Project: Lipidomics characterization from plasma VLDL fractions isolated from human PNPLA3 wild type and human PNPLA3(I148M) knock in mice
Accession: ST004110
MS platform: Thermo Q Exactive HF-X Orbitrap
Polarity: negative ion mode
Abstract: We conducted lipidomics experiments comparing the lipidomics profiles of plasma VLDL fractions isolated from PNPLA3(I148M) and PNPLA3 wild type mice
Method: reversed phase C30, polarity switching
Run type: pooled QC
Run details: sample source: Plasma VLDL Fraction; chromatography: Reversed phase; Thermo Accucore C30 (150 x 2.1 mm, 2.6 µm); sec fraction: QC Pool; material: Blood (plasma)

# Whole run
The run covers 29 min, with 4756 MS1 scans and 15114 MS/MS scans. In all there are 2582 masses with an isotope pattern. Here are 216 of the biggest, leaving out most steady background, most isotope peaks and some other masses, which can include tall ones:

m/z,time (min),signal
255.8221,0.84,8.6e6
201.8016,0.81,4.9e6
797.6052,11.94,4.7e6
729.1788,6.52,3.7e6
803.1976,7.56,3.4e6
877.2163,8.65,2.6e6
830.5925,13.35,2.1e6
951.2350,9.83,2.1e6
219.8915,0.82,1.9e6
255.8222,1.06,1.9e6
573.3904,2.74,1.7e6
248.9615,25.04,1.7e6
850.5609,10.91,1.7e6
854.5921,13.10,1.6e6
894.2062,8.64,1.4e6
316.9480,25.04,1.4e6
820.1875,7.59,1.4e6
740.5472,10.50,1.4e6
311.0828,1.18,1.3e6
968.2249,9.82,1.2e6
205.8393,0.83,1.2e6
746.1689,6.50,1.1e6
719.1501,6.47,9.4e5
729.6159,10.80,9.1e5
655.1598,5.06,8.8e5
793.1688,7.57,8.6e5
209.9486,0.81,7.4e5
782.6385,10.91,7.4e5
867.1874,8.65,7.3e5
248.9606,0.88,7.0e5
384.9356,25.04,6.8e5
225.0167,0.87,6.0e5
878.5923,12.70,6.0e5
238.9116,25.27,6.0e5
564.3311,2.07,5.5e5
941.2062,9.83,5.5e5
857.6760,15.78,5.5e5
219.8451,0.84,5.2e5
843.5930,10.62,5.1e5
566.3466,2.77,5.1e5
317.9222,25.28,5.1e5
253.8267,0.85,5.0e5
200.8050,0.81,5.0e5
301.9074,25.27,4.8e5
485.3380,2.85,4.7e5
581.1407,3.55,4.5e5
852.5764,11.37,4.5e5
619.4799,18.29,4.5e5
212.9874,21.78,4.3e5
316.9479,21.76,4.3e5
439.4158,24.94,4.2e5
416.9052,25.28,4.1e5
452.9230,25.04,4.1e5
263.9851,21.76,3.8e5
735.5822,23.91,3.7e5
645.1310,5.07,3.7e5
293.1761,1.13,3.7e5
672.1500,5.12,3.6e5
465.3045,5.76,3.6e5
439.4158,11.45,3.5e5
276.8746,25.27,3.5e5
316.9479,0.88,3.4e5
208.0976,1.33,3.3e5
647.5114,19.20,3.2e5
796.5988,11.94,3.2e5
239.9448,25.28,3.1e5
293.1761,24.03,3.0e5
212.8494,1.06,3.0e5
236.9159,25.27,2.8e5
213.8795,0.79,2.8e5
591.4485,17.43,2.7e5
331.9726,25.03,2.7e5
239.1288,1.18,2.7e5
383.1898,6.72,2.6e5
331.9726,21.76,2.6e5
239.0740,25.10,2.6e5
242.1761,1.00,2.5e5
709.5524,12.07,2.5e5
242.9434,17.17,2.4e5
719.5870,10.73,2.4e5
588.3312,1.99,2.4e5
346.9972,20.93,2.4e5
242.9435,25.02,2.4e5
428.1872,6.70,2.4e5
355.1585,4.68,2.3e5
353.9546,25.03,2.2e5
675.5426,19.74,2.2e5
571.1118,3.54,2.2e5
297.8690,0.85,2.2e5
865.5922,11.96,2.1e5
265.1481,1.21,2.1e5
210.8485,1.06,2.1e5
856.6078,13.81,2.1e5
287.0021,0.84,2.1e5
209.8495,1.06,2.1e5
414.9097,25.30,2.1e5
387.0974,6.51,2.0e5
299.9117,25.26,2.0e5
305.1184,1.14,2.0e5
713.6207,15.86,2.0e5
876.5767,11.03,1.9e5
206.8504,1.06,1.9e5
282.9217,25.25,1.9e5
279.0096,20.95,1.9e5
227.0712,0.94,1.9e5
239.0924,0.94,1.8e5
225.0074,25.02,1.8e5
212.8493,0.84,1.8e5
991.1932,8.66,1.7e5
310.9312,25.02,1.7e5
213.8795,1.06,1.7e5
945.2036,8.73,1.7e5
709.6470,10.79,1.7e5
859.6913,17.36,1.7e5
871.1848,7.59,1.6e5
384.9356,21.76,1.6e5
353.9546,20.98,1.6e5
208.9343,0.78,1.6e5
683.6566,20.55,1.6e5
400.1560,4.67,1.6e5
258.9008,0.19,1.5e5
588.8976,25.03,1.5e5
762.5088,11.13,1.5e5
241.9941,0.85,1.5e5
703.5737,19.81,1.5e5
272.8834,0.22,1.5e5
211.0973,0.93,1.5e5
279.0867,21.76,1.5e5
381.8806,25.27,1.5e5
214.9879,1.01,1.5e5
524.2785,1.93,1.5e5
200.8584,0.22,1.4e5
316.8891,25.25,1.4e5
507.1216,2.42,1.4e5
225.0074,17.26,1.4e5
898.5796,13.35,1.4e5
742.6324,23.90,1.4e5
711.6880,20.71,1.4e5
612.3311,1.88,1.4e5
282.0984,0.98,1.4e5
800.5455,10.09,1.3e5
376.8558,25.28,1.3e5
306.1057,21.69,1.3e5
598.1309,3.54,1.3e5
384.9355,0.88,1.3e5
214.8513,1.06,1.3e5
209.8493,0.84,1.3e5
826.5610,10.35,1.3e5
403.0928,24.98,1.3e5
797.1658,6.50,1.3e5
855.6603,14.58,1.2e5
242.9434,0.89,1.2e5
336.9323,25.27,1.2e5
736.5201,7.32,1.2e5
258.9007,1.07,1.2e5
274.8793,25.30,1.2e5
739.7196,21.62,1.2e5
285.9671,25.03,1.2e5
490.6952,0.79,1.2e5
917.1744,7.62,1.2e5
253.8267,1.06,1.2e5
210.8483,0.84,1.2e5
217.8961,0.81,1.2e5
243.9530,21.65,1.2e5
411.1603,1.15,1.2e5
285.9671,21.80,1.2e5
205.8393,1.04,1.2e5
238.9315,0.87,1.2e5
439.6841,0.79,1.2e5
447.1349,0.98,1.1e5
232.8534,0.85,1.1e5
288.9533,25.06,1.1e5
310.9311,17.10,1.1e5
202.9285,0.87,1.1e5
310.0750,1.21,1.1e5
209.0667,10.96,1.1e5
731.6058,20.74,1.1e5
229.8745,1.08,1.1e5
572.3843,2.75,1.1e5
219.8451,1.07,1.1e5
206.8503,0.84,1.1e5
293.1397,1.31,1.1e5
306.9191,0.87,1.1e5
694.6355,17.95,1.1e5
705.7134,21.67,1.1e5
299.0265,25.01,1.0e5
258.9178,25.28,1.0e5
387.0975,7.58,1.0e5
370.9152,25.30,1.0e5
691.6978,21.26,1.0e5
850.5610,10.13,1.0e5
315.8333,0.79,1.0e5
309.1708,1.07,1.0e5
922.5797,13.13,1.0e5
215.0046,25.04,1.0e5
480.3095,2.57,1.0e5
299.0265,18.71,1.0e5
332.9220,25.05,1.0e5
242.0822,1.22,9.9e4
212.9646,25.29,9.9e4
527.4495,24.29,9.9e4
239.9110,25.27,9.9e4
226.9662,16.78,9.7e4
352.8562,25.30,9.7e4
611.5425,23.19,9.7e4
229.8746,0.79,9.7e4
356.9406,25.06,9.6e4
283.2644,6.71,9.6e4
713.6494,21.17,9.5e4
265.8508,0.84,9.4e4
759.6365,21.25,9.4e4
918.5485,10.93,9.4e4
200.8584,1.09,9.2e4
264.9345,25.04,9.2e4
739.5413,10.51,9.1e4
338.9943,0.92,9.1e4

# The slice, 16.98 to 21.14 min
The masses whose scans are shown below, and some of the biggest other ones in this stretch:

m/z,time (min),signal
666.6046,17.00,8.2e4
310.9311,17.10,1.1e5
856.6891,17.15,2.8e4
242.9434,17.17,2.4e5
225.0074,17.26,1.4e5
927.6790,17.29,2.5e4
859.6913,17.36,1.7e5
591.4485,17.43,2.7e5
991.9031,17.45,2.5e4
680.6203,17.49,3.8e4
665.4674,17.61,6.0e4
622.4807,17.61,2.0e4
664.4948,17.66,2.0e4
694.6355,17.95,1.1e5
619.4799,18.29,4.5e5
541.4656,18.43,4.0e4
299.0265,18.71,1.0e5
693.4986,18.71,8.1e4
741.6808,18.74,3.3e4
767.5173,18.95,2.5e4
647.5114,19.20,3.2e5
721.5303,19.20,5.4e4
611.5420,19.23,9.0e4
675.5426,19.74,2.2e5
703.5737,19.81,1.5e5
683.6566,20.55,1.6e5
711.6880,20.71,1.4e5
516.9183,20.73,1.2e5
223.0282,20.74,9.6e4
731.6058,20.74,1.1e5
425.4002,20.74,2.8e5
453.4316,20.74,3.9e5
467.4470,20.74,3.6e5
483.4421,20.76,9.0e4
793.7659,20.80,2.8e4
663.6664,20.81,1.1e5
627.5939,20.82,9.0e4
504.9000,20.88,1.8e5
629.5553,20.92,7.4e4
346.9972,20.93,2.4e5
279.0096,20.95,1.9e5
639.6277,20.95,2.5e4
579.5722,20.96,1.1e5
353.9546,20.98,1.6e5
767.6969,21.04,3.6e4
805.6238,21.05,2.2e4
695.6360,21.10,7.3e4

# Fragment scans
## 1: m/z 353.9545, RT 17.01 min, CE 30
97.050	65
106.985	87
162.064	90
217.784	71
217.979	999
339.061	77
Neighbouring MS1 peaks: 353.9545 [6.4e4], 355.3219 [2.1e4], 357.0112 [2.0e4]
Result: Reads as inorganic or metal-containing ion.

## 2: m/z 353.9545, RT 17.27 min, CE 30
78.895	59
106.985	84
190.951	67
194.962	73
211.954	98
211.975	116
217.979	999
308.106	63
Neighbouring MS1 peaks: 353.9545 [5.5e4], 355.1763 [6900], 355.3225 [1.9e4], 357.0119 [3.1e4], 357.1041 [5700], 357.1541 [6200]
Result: Reads as inorganic or metal-containing ion.

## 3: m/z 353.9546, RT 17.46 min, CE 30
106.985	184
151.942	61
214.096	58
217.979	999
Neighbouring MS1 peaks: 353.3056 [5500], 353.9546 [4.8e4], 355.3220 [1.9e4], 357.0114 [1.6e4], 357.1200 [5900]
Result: Reads as inorganic or metal-containing ion.

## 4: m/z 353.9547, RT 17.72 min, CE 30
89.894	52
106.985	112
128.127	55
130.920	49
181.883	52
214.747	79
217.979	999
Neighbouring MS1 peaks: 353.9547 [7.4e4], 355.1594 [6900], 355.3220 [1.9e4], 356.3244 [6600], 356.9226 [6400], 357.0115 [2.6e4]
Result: Reads as inorganic or metal-containing ion.

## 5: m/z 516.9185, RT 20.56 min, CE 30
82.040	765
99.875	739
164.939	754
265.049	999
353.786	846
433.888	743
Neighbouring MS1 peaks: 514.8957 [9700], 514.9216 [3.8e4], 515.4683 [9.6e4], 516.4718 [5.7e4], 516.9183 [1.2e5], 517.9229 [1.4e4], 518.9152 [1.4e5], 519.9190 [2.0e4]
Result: Reads as inorganic or metal-containing ion.

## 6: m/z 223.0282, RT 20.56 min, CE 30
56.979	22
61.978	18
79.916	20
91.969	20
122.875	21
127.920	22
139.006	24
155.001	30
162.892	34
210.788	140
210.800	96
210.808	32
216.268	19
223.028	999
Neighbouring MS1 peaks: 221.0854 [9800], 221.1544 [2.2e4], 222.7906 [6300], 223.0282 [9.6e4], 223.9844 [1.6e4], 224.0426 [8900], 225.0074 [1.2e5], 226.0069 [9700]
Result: Reads as inorganic or metal-containing ion.

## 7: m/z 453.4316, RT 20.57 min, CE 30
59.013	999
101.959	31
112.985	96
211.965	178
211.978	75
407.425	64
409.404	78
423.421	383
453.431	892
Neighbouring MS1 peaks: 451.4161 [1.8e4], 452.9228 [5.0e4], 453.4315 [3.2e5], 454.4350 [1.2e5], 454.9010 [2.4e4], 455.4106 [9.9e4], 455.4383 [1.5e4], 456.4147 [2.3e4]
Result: The ion is C29H57O3-.

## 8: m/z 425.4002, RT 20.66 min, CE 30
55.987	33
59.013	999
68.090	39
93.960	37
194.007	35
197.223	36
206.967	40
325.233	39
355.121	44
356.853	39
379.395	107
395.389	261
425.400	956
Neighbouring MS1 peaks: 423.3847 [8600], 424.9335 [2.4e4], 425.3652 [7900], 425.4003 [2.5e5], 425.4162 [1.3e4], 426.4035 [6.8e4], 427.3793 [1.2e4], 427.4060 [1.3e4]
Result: The ion is C27H53O3-.

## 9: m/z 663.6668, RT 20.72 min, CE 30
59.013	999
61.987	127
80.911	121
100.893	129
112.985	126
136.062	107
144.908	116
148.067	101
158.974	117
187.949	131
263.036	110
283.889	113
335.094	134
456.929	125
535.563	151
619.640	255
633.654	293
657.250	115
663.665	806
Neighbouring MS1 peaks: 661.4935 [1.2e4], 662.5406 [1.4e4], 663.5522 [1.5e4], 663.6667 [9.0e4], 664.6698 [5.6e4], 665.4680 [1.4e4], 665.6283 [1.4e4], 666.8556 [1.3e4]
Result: Reads as inorganic or metal-containing ion.

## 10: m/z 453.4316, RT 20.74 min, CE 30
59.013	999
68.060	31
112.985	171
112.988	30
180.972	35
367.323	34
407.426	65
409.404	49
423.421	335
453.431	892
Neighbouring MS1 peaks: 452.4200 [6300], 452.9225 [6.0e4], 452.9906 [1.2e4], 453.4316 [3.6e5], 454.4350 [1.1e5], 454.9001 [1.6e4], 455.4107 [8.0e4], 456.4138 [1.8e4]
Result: The ion is C29H57O3-.

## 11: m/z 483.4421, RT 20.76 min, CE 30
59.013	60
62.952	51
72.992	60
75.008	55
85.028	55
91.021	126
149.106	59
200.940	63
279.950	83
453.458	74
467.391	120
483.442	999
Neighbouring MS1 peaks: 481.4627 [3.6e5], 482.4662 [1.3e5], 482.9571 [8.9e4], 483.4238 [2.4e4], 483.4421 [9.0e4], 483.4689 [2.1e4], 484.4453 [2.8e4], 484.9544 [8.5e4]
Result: Best ion formula, uncertain: C30H59O4-. The spectrum may be mixed.

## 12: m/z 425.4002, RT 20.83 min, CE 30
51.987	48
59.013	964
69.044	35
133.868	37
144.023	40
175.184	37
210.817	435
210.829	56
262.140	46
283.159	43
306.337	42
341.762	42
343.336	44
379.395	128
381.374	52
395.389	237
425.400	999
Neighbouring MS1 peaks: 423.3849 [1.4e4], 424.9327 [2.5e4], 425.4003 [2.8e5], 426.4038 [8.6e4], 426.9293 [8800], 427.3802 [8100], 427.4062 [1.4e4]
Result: The ion is C27H53O3-.

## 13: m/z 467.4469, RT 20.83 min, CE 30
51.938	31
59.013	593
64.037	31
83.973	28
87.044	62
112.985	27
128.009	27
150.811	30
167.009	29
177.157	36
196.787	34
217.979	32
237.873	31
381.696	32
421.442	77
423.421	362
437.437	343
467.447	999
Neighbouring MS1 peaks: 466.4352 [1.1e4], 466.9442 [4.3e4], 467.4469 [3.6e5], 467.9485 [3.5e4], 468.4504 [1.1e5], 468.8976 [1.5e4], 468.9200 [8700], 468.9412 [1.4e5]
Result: The ion is C30H59O3-.

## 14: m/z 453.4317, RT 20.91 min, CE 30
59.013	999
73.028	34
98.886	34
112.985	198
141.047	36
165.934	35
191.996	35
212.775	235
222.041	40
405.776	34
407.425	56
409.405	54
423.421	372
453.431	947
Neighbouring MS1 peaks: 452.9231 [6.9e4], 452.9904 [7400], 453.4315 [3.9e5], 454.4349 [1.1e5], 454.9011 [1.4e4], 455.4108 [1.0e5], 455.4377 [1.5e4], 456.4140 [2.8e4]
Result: The ion is C29H57O3-.

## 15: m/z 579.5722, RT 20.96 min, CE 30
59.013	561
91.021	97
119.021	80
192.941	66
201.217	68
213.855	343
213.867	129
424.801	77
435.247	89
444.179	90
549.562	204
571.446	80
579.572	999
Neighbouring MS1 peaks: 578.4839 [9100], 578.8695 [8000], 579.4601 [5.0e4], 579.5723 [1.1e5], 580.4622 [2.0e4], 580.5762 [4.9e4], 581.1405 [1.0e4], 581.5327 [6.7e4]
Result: Best ion formula, uncertain: C38H75O3-. This scan alone may not settle the call.

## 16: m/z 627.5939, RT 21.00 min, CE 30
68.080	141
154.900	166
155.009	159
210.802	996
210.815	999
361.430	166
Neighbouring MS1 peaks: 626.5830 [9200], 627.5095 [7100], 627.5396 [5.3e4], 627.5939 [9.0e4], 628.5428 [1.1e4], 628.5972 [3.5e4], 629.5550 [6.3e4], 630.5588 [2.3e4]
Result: Reads as inorganic or metal-containing ion.

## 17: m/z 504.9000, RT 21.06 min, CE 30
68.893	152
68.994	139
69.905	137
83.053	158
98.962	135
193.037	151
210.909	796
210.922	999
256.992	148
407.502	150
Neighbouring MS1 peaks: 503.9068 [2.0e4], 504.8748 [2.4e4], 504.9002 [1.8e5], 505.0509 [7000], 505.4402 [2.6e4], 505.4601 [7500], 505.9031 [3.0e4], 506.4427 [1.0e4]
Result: Reads as inorganic or metal-containing ion.

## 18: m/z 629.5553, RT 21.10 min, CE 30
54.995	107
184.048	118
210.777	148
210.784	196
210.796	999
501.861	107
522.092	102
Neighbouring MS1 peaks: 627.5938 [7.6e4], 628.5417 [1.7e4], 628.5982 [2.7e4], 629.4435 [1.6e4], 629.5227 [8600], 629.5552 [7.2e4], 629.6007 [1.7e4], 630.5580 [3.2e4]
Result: Reads as inorganic or metal-containing ion.

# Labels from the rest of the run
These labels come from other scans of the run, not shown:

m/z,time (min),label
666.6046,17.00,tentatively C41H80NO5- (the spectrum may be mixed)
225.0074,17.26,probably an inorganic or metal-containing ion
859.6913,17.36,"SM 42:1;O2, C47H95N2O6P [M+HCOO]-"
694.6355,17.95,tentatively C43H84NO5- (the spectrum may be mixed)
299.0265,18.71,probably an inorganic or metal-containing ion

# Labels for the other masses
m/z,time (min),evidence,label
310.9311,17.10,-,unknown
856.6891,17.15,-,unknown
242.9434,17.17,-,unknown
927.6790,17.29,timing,probably [M+HCOO+HCOONa]- of the molecule that gives 859.6913 (SM 42:1;O2)
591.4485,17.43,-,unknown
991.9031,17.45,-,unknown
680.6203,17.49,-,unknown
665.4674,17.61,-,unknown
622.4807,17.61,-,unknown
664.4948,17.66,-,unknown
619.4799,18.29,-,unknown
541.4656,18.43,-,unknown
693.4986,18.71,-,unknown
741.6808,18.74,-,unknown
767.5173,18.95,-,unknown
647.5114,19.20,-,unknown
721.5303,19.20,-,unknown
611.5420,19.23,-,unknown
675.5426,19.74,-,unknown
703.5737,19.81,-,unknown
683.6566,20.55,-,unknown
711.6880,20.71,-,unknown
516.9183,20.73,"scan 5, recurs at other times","probably an inorganic or metal-containing ion (perhaps background, or a peak's tail)"
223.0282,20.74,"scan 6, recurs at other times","probably an inorganic or metal-containing ion (perhaps background, or a peak's tail)"
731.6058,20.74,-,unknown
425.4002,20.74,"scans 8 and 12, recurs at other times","probably C27H53O3- (perhaps background, or a peak's tail)"
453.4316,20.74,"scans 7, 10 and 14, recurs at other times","probably C29H57O3- (perhaps background, or a peak's tail)"
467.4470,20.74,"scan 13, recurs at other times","probably C30H59O3- (perhaps background, or a peak's tail)"
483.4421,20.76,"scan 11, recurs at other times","tentatively C30H59O4- (the spectrum may be mixed) (perhaps background, or a peak's tail)"
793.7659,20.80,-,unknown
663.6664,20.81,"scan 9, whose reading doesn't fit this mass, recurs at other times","unknown (perhaps background, or a peak's tail)"
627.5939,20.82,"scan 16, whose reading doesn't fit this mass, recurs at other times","unknown (perhaps background, or a peak's tail)"
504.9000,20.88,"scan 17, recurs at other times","probably an inorganic or metal-containing ion (perhaps background, or a peak's tail)"
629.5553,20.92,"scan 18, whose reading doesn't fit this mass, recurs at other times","unknown (perhaps background, or a peak's tail)"
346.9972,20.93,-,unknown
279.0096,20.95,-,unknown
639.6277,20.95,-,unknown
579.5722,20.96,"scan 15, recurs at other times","tentatively C38H75O3- (perhaps background, or a peak's tail)"
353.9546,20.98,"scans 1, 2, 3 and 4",probably an inorganic or metal-containing ion
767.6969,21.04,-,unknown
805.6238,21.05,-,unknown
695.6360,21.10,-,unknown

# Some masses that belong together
- At 17.36 min, 2 masses probably come from one molecule, SM 42:1;O2 (C47H95N2O6P): 859.6913 [M+HCOO]- and 927.6790 [M+HCOO+HCOONa]-.